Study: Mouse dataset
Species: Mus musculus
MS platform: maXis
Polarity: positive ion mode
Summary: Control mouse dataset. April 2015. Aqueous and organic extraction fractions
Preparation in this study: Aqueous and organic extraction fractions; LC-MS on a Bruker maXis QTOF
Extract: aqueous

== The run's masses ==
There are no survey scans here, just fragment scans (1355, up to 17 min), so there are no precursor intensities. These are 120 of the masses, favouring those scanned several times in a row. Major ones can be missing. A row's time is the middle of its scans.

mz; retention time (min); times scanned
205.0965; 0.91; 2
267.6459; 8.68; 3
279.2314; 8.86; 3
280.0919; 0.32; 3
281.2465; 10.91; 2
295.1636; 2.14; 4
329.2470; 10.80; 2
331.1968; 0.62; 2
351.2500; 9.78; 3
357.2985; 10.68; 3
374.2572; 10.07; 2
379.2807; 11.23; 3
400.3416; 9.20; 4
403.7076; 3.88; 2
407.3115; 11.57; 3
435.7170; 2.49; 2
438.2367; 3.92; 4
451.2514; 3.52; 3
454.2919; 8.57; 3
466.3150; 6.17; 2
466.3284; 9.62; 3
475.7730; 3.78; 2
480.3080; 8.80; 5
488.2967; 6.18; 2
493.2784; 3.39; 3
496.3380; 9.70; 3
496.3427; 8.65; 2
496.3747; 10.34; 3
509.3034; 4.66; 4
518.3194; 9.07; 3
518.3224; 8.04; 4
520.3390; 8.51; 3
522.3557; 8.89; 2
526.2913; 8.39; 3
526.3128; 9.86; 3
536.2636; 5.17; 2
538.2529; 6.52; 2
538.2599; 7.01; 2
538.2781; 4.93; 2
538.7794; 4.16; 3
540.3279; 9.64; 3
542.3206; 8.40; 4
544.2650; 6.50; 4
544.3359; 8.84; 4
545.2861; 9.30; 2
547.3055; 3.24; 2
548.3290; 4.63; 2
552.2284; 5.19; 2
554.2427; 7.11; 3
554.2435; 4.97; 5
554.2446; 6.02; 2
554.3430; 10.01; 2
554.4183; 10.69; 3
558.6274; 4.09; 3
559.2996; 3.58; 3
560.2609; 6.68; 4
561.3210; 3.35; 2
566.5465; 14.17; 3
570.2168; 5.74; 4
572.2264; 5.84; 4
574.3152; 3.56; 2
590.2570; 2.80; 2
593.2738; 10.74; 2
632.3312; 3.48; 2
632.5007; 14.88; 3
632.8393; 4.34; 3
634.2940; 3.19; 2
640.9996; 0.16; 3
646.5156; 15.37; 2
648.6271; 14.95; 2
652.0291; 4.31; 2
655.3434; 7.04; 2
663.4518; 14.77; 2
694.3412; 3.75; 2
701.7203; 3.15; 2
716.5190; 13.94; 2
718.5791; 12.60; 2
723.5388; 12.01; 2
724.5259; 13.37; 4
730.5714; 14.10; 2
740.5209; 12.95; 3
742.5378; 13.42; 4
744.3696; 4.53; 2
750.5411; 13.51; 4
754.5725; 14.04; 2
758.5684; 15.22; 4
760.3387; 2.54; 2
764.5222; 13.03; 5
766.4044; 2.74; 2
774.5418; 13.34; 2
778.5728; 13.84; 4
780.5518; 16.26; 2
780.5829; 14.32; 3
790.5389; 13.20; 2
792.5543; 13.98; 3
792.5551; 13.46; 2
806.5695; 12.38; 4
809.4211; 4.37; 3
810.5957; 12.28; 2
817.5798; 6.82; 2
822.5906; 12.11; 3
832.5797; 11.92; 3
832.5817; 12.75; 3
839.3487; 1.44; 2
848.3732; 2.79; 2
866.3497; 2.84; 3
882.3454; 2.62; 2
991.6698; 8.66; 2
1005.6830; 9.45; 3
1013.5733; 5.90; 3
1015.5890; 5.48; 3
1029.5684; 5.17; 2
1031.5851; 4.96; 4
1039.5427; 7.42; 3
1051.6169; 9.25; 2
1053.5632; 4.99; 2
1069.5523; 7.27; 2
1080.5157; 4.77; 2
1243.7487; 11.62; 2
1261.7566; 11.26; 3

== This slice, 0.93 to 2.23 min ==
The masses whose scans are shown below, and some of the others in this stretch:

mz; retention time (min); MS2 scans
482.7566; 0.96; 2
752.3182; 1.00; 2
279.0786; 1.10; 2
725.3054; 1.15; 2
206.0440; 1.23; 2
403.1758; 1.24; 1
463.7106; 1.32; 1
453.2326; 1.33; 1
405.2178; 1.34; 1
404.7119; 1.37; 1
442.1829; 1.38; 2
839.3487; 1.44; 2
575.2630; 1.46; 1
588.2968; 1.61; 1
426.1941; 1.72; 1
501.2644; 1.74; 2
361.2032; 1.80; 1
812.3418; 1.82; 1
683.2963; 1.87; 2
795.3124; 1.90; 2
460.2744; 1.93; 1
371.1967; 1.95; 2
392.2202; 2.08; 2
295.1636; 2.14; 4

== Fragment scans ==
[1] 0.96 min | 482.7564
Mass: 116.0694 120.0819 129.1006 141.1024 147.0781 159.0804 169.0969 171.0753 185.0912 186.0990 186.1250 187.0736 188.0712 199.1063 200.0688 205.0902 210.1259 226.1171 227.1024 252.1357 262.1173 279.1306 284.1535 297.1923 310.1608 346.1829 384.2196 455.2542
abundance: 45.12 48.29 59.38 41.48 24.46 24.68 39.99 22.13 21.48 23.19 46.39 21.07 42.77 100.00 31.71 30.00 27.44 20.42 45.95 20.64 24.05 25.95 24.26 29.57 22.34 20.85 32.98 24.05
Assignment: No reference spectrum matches. No formula scored well. By mass alone: 171.0753 C7H11N2O3+, 141.1024 C7H13N2O+, 116.0694 C5H10NO2+.

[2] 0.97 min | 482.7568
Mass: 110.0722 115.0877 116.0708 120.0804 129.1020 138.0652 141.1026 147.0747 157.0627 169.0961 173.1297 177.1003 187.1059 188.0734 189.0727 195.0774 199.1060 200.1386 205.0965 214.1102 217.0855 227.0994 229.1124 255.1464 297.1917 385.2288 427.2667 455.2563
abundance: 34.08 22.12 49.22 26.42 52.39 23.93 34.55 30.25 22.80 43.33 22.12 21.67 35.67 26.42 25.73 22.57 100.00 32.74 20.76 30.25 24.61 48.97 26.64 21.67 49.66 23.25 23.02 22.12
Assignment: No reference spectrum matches. No formula scored well. By mass alone: 147.0747 C5H11N2O3+, 141.1026 C7H13N2O+, 120.0804 C8H10N+, 116.0708 C5H10NO2+. Possible markers: 120.0804 (phenylalanine immonium).

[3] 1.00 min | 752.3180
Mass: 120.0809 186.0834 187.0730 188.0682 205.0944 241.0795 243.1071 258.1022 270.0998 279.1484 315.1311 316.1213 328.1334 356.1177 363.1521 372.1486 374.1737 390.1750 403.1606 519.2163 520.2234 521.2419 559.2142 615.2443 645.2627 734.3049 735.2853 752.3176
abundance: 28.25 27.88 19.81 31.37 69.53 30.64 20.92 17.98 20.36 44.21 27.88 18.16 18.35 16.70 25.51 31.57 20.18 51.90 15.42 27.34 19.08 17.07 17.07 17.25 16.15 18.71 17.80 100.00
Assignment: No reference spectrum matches. No formula scored well. Neutral losses: H2O to 734.3049. By mass alone: 120.0809 C8H10N+. Possible markers: 120.0809 (phenylalanine immonium).

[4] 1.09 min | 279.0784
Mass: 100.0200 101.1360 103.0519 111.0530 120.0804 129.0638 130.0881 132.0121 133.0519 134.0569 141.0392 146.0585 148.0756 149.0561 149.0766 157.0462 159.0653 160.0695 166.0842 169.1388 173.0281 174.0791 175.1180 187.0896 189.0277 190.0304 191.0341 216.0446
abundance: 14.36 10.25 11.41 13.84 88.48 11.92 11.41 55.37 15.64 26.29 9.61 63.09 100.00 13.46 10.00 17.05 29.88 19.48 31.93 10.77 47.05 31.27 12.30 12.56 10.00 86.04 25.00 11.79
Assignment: Tentatively O=C(O)C1CSC(Cc2c[nH]c3ccc(O)cc23)N1 (C13H14N2O3S, [M+H]+). Estimated probability 0.66.
Peak assignments: m/z 100.0200 C4H6NS+; m/z 120.0804 C8H10N+; m/z 133.0519 C8H7NO+•; m/z 146.0585 C9H8NO+; m/z 148.0756 C9H10NO+; m/z 173.0281 C10H7NS+•; m/z 174.0791 C10H10N2O+•; m/z 189.0277 C9H5N2O3+ (loss of C4H10S); m/z 190.0304 C10H8NOS+ (loss of C3H7NO2)
Chance of each structure for C13H14N2O3S [M+H]+: O=C(O)C1CSC(Cc2c[nH]c3ccc(O)cc23)N1 0.66; not listed 0.34

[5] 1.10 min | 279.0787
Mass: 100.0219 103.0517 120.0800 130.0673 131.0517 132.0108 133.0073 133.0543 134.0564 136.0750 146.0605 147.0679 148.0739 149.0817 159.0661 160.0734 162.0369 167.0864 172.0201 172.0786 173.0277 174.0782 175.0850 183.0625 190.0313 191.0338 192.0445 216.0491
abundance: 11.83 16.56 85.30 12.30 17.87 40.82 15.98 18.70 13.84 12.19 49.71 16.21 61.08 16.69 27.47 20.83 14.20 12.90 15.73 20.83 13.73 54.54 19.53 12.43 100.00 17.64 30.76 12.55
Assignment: Likely O=C(O)C1CSC(Cc2c[nH]c3ccc(O)cc23)N1 (C13H14N2O3S, [M+H]+). Estimated probability 0.71. Likely class: Carboxylic acids and derivatives.
Peak assignments: m/z 100.0219 C4H6NS+; m/z 120.0800 C8H10N+; m/z 131.0517 C6H11OS+; m/z 132.0108 C4H6NO2S+ (piece *C1NC(C(=O)O)CS1); m/z 136.0750 C8H10NO+; m/z 146.0605 C9H8NO+ (piece *Cc1c[nH]c2ccc(O)cc12); m/z 147.0679 C9H9NO+•; m/z 148.0739 C9H10NO+ (piece *Cc1c[nH]c2ccc(O)cc12); m/z 149.0817 C9H11NO+•; m/z 159.0661 C10H9NO+•; m/z 162.0369 C9H8NS+; m/z 172.0201 C10H6NS+; m/z 173.0277 C10H7NS+•; m/z 174.0782 C10H10N2O+•; m/z 175.0850 C10H11N2O+; m/z 190.0313 C10H8NOS+ (loss of C3H7NO2)
Chance of each structure for C13H14N2O3S [M+H]+: O=C(O)C1CSC(Cc2c[nH]c3ccc(O)cc23)N1 0.71; not listed 0.29

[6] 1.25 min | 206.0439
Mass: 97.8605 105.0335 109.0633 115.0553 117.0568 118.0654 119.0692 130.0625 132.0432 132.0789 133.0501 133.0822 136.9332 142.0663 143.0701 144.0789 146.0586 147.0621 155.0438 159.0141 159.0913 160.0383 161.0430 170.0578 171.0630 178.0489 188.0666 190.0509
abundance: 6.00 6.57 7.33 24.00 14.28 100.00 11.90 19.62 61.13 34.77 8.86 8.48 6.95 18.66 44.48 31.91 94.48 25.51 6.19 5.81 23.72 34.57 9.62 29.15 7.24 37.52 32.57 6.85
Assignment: C10H8NO4+; most likely C10H7NO4 as [M+H]+. No structure assigned. Estimated probability 0.97.
Peak assignments: m/z 105.0335 C7H5O+; m/z 117.0568 C8H7N+•; m/z 118.0654 C8H8N+ (loss of C2O4); m/z 132.0432 C8H6NO+ (loss of C2H2O3); m/z 160.0383 C9H6NO2+ (loss of CH2O2); m/z 178.0489 C9H8NO3+ (loss of CO)
Chance of each structure for C10H7NO4 [M+H]+: xanthurenic acid, O=C(O)c1cc(O)c2cccc(O)c2n1 0.23; 3-hydroxykynurenic acid, O=C(O)c1[nH]c2ccccc2c(=O)c1O 0.03; not listed 0.74

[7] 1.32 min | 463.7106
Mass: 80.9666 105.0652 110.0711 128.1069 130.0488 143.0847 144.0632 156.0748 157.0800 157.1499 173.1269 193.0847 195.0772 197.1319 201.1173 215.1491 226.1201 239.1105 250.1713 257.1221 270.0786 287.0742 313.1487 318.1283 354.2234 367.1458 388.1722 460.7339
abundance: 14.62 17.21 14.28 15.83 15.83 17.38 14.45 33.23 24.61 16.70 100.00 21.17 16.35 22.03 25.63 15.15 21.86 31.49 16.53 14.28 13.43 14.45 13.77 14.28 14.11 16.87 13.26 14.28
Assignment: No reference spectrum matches. No formula scored well. By mass alone: 143.0847 C11H11+, 130.0488 C5H8NO3+, 105.0652 C3H9N2O2+.

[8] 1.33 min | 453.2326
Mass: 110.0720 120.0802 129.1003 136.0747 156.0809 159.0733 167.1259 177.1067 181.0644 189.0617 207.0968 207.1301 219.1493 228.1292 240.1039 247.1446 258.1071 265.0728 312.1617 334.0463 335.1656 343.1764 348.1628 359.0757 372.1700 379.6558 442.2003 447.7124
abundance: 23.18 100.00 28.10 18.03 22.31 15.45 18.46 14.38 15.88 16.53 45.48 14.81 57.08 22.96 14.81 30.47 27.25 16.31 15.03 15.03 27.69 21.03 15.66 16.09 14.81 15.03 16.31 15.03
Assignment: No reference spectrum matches. No formula scored well. By mass alone: 156.0809 C11H10N+, 120.0802 C8H10N+. Possible markers: 120.0802 (phenylalanine immonium).

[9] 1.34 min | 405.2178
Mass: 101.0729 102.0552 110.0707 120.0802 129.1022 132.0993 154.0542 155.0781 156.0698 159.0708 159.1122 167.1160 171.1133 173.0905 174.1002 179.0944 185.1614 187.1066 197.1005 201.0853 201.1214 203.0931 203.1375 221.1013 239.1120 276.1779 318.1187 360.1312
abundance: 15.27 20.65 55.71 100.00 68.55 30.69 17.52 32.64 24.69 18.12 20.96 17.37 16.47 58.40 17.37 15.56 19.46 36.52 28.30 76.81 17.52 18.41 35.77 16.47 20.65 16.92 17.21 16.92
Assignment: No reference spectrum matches. No formula scored well. By mass alone: 129.1022 C6H13N2O+, 120.0802 C8H10N+, 102.0552 C4H8NO2+. Possible markers: 120.0802 (phenylalanine immonium).

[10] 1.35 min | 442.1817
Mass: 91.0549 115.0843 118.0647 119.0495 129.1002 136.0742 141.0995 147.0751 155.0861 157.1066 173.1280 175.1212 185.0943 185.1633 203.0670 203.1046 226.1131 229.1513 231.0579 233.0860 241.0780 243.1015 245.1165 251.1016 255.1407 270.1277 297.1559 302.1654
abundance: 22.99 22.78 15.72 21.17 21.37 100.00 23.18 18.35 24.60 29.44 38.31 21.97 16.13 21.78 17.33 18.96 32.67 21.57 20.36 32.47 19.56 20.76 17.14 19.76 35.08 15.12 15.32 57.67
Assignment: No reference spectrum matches. No formula scored well. By mass alone: 147.0751 C5H11N2O3+, 118.0647 C8H8N+, 91.0549 C7H7+. Possible markers: 91.0549 (benzyl or tropylium).

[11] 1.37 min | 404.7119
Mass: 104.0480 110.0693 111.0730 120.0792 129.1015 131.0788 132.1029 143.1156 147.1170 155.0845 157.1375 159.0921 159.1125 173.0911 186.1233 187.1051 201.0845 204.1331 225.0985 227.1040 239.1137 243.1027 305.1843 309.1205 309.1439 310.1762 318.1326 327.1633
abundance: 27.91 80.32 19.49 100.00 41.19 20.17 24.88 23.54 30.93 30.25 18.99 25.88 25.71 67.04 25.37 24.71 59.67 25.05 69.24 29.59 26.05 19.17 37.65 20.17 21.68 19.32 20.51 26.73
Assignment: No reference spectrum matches. No formula scored well. By mass alone: 155.0845 C12H11+, 147.1170 C11H15+.

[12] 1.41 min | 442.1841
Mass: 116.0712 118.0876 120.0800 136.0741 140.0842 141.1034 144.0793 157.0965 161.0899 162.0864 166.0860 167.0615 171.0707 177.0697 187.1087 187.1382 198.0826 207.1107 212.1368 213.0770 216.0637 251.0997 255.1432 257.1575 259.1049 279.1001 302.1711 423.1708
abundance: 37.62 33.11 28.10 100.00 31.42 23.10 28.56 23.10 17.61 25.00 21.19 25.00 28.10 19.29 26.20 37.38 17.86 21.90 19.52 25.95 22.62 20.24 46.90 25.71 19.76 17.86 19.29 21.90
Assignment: Ion formula probably C24H28NO7+.

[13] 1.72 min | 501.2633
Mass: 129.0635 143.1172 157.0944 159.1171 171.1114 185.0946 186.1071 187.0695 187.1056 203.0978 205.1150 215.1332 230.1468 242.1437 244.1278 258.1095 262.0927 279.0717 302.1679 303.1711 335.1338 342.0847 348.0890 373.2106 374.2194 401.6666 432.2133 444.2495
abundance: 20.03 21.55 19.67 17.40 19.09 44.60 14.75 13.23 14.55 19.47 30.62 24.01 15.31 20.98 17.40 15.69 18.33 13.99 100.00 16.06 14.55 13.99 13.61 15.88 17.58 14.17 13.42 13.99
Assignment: Ion formula probably C21H37N6O8+. This spectrum alone may not be enough to confirm it. Estimated probability 0.53.
Peak assignments: m/z 143.1172 C7H15N2O+; m/z 159.1171 C12H15+; m/z 171.1114 C8H15N2O2+; m/z 185.0946 C13H13O+; m/z 242.1437 C6H20N5O5+; m/z 244.1278 C10H18N3O4+; m/z 279.0717 C13H13NO6+•; m/z 335.1338 C17H21NO6+•; m/z 374.2194 C19H28N5O3+

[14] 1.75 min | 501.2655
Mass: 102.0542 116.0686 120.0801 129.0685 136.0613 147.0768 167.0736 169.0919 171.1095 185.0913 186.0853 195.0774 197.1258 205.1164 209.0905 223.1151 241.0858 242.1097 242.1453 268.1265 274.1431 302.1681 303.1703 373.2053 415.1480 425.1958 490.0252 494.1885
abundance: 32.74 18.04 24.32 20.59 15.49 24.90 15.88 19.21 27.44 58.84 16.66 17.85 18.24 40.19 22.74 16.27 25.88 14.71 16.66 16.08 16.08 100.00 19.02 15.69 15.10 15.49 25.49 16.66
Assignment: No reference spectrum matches. No formula scored well. By mass alone: 120.0801 C8H10N+, 102.0542 C4H8NO2+. Possible markers: 120.0801 (phenylalanine immonium).

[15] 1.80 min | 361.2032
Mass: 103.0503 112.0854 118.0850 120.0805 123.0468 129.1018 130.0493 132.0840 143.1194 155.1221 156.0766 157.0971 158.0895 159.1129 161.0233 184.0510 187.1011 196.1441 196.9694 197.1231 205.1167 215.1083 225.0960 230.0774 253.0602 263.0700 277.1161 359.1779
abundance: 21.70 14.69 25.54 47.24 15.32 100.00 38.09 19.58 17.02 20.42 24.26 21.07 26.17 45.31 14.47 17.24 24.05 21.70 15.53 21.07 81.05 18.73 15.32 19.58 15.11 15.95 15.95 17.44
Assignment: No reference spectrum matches. No formula scored well. By mass alone: 130.0493 C5H8NO3+, 120.0805 C8H10N+, 118.0850 C5H12NO2+. Possible markers: 120.0805 (phenylalanine immonium).

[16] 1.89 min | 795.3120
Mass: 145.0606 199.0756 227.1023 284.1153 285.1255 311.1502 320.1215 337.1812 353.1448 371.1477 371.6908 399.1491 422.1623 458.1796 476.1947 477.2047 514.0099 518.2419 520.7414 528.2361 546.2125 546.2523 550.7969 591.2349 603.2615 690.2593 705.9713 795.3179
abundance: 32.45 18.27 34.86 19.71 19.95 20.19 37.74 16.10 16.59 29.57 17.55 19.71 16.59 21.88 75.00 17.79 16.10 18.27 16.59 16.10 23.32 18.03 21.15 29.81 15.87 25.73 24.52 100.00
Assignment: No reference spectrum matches. No formula scored well.

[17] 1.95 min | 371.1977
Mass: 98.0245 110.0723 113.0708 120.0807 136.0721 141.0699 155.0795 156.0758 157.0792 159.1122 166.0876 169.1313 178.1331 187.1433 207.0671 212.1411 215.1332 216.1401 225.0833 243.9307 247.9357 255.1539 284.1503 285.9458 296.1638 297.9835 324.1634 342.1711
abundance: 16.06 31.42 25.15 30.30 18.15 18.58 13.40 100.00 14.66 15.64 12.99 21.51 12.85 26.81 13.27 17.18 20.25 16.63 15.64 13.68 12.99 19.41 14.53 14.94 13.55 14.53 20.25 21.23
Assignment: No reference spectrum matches. No formula scored well. Neutral losses: C2H5NO2 to 296.1638. By mass alone: 141.0699 C11H9+, 120.0807 C8H10N+, 113.0708 C5H9N2O+. Possible markers: 120.0807 (phenylalanine immonium).

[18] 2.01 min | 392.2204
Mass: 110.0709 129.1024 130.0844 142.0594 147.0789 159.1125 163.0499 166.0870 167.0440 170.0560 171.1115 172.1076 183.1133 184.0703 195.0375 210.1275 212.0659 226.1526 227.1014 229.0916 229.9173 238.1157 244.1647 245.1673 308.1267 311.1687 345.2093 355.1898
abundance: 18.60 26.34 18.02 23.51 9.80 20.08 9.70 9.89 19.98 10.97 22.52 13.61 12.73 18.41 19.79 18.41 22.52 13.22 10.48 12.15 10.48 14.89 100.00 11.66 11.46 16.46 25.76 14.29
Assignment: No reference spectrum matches. No formula scored well. By mass alone: 142.0594 C5H8N3O2+, 129.1024 C6H13N2O+.

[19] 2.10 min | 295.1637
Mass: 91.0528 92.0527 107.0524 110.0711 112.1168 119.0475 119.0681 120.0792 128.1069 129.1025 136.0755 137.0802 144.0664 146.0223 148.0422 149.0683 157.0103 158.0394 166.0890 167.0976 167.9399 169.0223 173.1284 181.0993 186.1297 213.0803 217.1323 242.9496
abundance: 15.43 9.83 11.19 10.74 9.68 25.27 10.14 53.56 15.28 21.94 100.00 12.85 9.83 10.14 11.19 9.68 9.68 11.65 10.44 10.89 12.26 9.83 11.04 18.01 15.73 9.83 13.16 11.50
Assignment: C15H23N2O4+; most likely C15H22N2O4 as [M+H]+. No structure assigned. This scan alone may not settle the call. Estimated probability 0.85.
Peak assignments: m/z 91.0528 C7H7+; m/z 119.0475 C8H7O+; m/z 120.0792 C8H10N+; m/z 128.1069 C7H14NO+; m/z 129.1025 C6H13N2O+; m/z 136.0755 C8H10NO+; m/z 173.1284 C8H17N2O2+; m/z 181.0993 C14H13+; m/z 217.1323 C13H17N2O+ (loss of C2H6O3)

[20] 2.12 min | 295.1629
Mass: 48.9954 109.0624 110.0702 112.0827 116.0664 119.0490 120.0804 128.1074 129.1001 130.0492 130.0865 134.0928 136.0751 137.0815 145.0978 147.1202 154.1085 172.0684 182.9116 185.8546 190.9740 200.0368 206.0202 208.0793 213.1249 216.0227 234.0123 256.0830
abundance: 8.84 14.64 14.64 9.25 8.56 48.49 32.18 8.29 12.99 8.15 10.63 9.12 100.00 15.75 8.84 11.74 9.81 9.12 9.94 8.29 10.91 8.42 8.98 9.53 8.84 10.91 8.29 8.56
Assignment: Tentatively H-Tyr-Ile-OH, CCC(C)C(NC(=O)C(N)Cc1ccc(O)cc1)C(=O)O or a related isomer (C15H22N2O4, [M+H]+). Estimated probability 0.59. Likely class: Carboxylic acids and derivatives.
Peak assignments: m/z 119.0490 C8H7O+; m/z 120.0804 C8H10N+; m/z 128.1074 C7H14NO+; m/z 130.0492 C5H8NO3+; m/z 130.0865 C6H12NO2+; m/z 136.0751 C8H10NO+

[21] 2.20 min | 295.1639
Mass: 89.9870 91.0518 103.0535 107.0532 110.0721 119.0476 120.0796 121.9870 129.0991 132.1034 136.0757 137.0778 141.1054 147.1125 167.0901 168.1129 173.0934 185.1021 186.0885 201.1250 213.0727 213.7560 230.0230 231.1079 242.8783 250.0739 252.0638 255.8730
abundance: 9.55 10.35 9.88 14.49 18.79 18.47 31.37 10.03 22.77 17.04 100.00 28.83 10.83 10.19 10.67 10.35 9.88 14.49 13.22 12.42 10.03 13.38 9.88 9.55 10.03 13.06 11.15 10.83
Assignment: C15H23N2O4+; most likely C15H22N2O4 as [M+H]+. No structure assigned. Estimated probability 0.77. Likely class: Carboxylic acids and derivatives.
Peak assignments: m/z 103.0535 C8H7+; m/z 119.0476 C8H7O+; m/z 120.0796 C8H10N+; m/z 136.0757 C8H10NO+; m/z 147.1125 C6H15N2O2+
Chance of each structure for C15H22N2O4 [M+H]+: CCCCC(NC(=O)C(N)Cc1ccc(O)cc1)C(=O)O 0.15; H-Tyr-Leu-OH, CC(C)CC(NC(=O)C(N)Cc1ccc(O)cc1)C(=O)O 0.13; H-Tyr-Ile-OH, CCC(C)C(NC(=O)C(N)Cc1ccc(O)cc1)C(=O)O 0.05; H-Leu-Tyr-OH, CC(C)CC(N)C(=O)NC(Cc1ccc(O)cc1)C(=O)O 0.04; not listed 0.63

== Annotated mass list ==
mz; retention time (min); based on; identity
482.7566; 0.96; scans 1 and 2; not assigned
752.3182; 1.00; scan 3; not assigned
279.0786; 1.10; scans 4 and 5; likely O=C(O)C1CSC(Cc2c[nH]c3ccc(O)cc23)N1, C13H14N2O3S [M+H]+
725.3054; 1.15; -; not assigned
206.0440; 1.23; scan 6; probably C10H7NO4 [M+H]+
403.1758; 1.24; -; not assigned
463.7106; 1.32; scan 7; not assigned
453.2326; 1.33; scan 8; not assigned
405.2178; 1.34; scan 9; not assigned
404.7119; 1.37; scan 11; not assigned
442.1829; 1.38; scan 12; tentatively C24H28NO7+
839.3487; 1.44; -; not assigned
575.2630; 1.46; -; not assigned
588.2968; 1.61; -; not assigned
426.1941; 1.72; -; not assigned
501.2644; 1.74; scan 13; tentatively C21H37N6O8+
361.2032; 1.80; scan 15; not assigned
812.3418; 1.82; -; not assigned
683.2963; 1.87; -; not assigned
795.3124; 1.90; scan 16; not assigned
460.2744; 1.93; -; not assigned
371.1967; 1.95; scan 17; not assigned
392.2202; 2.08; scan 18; not assigned
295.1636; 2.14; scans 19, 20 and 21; tentatively H-Tyr-Ile-OH or an isomer, C15H22N2O4 [M+H]+